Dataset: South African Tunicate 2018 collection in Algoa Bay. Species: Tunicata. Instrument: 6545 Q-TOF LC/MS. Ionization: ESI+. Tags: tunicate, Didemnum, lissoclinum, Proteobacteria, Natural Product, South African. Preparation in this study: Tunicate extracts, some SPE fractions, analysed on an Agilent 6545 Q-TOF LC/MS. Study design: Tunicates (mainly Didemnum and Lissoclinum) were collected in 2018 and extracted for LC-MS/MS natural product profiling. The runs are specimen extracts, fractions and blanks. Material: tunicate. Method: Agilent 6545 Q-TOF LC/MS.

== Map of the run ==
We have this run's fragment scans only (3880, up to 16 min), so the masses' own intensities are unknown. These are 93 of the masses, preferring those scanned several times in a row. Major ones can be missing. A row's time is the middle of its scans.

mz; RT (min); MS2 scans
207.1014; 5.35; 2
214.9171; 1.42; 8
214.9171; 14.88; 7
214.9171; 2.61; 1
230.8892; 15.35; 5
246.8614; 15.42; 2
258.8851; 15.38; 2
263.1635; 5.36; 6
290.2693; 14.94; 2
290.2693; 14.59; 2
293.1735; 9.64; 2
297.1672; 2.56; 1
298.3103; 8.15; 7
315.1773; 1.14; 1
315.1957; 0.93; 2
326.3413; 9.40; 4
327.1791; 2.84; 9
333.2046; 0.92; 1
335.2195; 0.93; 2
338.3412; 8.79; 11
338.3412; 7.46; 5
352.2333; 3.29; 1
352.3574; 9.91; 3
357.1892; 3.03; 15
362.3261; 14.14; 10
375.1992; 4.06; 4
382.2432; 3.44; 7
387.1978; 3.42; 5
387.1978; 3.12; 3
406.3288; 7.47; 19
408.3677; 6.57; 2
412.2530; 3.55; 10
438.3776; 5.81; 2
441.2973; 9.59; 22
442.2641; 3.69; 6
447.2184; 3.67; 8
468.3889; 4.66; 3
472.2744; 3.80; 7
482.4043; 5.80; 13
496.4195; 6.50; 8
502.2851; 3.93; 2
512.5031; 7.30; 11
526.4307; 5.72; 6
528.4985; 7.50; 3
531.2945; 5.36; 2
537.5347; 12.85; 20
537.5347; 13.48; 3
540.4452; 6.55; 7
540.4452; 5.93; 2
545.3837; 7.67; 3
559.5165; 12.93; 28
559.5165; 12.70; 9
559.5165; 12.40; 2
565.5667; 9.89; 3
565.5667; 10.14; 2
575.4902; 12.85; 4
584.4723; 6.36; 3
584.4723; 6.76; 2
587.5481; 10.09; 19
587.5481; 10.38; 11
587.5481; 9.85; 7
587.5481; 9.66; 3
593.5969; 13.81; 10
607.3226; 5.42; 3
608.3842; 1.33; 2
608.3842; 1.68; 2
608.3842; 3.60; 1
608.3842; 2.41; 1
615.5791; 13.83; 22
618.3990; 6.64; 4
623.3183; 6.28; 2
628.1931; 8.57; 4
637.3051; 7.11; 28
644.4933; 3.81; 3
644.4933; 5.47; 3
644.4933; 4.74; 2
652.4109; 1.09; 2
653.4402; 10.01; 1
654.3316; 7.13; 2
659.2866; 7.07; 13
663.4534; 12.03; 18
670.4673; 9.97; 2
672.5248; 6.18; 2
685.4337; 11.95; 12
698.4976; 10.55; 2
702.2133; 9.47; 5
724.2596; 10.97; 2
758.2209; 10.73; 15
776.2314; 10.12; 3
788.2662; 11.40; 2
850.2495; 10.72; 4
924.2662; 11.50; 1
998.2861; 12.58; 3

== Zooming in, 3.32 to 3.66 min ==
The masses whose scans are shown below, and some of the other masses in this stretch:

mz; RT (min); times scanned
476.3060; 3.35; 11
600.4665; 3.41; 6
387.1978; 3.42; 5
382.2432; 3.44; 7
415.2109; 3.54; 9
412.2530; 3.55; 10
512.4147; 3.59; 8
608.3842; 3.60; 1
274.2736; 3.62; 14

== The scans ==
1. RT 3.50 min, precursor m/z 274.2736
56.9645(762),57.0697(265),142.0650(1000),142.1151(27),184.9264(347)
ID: Best ion formula, uncertain: C16H36NO2+.

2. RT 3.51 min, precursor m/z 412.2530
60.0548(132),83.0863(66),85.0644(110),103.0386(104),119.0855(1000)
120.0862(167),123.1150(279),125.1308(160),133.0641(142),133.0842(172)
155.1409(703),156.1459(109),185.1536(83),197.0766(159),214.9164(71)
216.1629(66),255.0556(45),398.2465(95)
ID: Best ion formula, uncertain: C22H38NO4S+. A better scan would help confirm this. Much of the strong signal is not assigned to this ion.

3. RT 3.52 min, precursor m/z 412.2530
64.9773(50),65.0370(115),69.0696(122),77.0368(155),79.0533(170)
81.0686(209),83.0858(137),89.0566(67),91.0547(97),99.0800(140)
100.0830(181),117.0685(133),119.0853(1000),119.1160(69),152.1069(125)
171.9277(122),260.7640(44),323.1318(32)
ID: Best ion formula, uncertain: C22H38NO4S+. A better scan would help confirm this. Confidence 0.71.
Peak formulas, by exact mass: 152.1069 = C9H14NO+; 119.0853 = C9H11+; 99.0800 = C6H11O+; 91.0547 = C7H7+; 83.0858 = C6H11+; 79.0533 = C6H7+; 69.0696 = C5H9+

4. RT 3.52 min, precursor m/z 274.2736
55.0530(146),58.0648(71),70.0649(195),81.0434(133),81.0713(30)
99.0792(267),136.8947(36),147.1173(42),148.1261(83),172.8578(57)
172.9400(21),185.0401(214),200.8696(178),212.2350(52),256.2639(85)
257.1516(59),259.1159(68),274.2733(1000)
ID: Best ion formula, uncertain: C16H36NO2+.

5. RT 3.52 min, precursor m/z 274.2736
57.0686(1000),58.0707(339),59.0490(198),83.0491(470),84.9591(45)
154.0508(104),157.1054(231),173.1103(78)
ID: Best ion formula, uncertain: C16H36NO2+.

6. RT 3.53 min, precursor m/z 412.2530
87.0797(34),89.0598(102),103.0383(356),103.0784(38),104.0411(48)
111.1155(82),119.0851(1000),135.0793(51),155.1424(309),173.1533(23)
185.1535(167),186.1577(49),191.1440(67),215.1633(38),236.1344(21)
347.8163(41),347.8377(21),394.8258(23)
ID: By mass alone: 119.0851 C9H11+, 103.0383 C4H7O3+, 89.0598 C4H9O2+. Ranked ion formulas (unconfirmed): C18H38NO9+ 0.38. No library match.

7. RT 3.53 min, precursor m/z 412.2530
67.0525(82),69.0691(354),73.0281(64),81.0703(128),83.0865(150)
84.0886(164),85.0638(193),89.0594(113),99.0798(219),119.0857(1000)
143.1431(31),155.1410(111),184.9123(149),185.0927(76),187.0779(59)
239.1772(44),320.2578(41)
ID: By mass alone: 119.0857 C9H11+, 89.0594 C4H9O2+, 81.0703 C6H9+, 73.0281 C3H5O2+, 69.0691 C5H9+. No formula scored well. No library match.

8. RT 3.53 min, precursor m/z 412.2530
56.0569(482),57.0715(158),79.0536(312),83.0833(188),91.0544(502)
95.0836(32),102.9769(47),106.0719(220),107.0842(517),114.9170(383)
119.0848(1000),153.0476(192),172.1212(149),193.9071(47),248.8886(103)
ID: By mass alone: 119.0848 C9H11+, 91.0544 C7H7+, 79.0536 C6H7+. Commonly read as 91.0544 (benzyl or tropylium), though other structures fit. No formula scored well. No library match.

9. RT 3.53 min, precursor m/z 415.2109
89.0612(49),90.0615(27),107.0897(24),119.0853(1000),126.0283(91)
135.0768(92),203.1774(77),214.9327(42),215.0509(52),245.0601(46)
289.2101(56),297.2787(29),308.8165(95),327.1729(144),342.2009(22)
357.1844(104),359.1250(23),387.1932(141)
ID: Best ion formula, uncertain: C24H31O6+. A better scan would help confirm this. Confidence 0.86.
Peak formulas, by exact mass: 119.0853 = C9H11+
Chance of each structure for C24H30O6 [M+H]+: Austinoneol, C=C1C2(C)CC3=C(C)C4(C=CC(=O)OC4(C)C)CCC3(C)C1(C(=O)OC)C(=O)C2O (14%); Dimethyldibenzylidene sorbitol, Cc1ccc(C2OC3COC(c4ccc(C)c(C)c4)OC3C(C(O)CO)O2)cc1C (4%); not listed (82%)

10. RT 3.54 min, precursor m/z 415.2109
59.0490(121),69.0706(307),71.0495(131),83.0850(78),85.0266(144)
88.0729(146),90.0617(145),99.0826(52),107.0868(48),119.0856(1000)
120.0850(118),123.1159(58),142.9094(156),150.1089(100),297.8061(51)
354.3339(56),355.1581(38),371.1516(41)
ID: Best ion formula, uncertain: C24H31O6+. Confidence 0.80.
Peak formulas, by exact mass: 123.1159 = C9H15+; 119.0856 = C9H11+; 83.0850 = C6H11+; 71.0495 = C4H7O+; 69.0706 = C5H9+; 59.0490 = C3H7O+

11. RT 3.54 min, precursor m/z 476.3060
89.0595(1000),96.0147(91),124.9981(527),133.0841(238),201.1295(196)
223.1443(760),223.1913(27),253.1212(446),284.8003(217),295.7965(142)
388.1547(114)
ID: Best ion formula, uncertain: C20H46NO11+. A better scan would help confirm this. Much of the strong signal is not assigned to this ion.

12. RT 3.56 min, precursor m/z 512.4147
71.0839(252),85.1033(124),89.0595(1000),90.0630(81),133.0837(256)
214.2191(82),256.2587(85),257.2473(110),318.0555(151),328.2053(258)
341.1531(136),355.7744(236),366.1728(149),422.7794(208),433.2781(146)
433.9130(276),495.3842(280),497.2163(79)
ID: The ion is C26H58NO8+. A better scan would help confirm this. Much of the strong signal is not assigned to this ion.

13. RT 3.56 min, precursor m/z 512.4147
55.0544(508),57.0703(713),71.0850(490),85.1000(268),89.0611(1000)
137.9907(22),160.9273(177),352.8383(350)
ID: The ion is C26H58NO8+. A better scan would help confirm this.

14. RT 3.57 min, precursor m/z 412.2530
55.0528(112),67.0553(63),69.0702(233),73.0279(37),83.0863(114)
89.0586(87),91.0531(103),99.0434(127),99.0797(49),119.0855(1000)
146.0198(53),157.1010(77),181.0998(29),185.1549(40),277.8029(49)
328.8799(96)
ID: Best ion formula, uncertain: C22H38NO4S+. Confidence 0.60.
Peak formulas, by exact mass: 157.1010 = C12H13+; 119.0855 = C9H11+; 99.0797 = C6H11O+; 99.0434 = C5H7O2+; 83.0863 = C6H11+; 69.0702 = C5H9+
Chance of each structure for C22H37NO4S [M+H]+: Cc1cc(C)c(S(=O)(=O)NC(CCC(CC(C)C)C(=O)O)C(C)(C)C)c(C)c1 (11%); not listed (89%)

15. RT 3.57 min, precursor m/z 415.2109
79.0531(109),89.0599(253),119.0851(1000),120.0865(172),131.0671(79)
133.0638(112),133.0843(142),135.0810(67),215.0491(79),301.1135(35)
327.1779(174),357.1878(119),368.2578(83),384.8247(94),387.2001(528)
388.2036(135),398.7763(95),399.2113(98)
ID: Best ion formula, uncertain: C24H31O6+.

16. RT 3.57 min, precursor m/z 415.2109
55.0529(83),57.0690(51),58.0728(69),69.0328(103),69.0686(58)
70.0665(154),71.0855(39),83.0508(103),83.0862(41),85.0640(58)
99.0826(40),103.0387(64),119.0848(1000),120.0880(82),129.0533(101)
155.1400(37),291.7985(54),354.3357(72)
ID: By mass alone: 119.0848 C9H11+, 103.0387 C4H7O3+, 57.0690 C4H9+. No formula scored well. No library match.

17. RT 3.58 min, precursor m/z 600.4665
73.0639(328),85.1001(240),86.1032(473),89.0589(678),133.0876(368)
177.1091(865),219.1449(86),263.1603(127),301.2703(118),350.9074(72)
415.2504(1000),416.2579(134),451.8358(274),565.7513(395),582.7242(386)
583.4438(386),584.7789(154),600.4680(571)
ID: The ion is C30H66NO10+.

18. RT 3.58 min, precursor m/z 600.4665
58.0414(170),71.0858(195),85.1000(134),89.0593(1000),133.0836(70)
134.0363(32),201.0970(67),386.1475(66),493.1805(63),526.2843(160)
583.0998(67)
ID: Likely Polidocanol, CCCCCCCCCCCCOCCOCCOCCOCCOCCOCCOCCOCCOCCO or a close isomer (C30H62O10, [M+NH4]+). A better scan would help confirm this. Confidence 0.81.
Peak formulas, by exact mass: 89.0593 = C4H9O2+; 71.0858 = C5H11+

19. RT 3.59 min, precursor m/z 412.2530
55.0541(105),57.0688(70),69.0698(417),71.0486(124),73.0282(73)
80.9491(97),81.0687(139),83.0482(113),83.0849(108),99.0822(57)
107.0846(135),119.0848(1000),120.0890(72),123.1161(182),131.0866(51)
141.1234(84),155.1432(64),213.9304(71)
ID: Best ion formula, uncertain: C22H38NO4S+. Confidence 0.57.
Peak formulas, by exact mass: 155.1432 = C10H19O+; 123.1161 = C9H15+; 119.0848 = C9H11+; 107.0846 = C8H11+; 83.0849 = C6H11+; 83.0482 = C5H7O+; 73.0282 = C3H5O2+; 71.0486 = C4H7O+; 69.0698 = C5H9+; 55.0541 = C4H7+

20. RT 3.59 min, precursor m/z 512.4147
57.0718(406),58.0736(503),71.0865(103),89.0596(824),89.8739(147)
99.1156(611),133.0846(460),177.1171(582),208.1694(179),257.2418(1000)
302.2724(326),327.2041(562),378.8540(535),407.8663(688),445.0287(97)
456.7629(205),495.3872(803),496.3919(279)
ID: C26H58NO8+; most likely C26H54O8 as [M+NH4]+. No structure assigned. Much of the strong signal is not assigned to this ion.

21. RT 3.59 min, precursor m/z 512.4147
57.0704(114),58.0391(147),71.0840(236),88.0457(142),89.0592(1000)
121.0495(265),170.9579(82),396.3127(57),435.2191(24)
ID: C26H58NO8+; most likely C26H54O8 as [M+NH4]+. No structure assigned. Confidence 0.74.
Peak formulas, by exact mass: 396.3127 = C23H42NO4+; 121.0495 = C4H9O4+; 89.0592 = C4H9O2+; 57.0704 = C4H9+

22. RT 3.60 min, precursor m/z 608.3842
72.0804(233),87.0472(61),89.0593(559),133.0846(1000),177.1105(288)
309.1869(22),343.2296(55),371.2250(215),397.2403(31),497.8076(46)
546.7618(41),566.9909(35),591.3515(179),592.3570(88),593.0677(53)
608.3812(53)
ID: Best ion formula, uncertain: C26H58NO14+. A better scan would help confirm this.

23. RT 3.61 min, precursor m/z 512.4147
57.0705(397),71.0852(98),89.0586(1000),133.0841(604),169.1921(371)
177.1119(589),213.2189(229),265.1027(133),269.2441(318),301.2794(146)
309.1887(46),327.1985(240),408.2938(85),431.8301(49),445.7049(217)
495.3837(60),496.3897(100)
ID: The ion is C26H58NO8+. A better scan would help confirm this.

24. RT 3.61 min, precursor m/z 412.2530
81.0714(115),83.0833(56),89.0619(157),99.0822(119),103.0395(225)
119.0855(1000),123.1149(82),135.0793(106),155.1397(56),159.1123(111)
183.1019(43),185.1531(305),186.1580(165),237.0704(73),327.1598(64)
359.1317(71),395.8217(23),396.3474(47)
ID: By mass alone: 119.0855 C9H11+, 103.0395 C4H7O3+. No formula scored well. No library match.

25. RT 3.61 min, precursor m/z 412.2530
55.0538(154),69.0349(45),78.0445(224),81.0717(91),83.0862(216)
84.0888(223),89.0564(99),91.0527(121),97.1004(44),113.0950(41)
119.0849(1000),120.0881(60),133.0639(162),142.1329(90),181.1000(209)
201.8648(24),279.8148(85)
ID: By mass alone: 142.1329 C7H16N3+, 119.0849 C9H11+, 83.0862 C6H11+, 55.0538 C4H7+. No formula scored well. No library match.

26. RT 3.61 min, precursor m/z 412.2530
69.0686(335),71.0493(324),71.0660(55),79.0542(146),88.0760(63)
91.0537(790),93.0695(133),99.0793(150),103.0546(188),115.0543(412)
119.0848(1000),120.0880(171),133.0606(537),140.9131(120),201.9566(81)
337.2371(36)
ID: By mass alone: 119.0848 C9H11+, 115.0543 C9H7+, 103.0546 C8H7+, 93.0695 C7H9+, 91.0537 C7H7+, 88.0760 C4H10NO+, 79.0542 C6H7+, 71.0493 C4H7O+. Commonly read as 91.0537 (benzyl or tropylium), though other structures fit. No formula scored well. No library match.

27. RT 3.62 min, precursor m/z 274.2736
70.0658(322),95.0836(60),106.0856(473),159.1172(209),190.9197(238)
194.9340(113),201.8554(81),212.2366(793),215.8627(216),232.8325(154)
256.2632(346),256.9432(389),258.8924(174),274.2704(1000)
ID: Neutral losses: H2O to 256.2632. By mass alone: 106.0856 C4H12NO2+, 70.0658 C4H8N+. Commonly read as 70.0658 (proline immonium), though other structures fit. No formula scored well. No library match.

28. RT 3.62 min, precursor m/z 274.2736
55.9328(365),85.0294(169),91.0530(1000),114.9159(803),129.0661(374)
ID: Best ion formula, uncertain: C16H36NO2+. Much of the strong signal is not assigned to this ion.

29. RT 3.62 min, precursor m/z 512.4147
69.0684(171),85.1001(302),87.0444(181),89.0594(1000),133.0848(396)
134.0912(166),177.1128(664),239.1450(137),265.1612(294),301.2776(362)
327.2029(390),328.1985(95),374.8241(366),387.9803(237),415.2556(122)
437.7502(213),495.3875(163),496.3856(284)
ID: The ion is C26H58NO8+.

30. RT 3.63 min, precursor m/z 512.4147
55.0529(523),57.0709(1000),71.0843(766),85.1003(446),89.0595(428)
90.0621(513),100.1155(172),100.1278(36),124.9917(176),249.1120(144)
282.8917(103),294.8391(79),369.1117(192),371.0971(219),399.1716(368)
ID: The ion is C26H58NO8+. A better scan would help confirm this.

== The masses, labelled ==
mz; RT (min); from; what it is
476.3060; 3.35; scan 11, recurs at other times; tentatively C20H46NO11+ (the spectrum may be mixed) (perhaps background, or a peak's tail)
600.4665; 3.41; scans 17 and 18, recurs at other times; likely Polidocanol or an isomer, C30H62O10 [M+NH4]+, usually a lab contaminant (perhaps background, or a peak's tail)
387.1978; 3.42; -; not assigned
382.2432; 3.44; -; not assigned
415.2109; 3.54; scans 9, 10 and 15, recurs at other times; tentatively C24H31O6+ (perhaps background, or a peak's tail)
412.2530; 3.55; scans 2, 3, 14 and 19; tentatively C22H38NO4S+ (the spectrum may be mixed)
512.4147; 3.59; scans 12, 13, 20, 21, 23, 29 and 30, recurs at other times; probably C26H54O8 [M+NH4]+ (the spectrum may be mixed) (perhaps background, or a peak's tail)
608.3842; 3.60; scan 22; tentatively C26H58NO14+
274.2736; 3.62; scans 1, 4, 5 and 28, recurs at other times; tentatively C16H36NO2+ (perhaps background, or a peak's tail)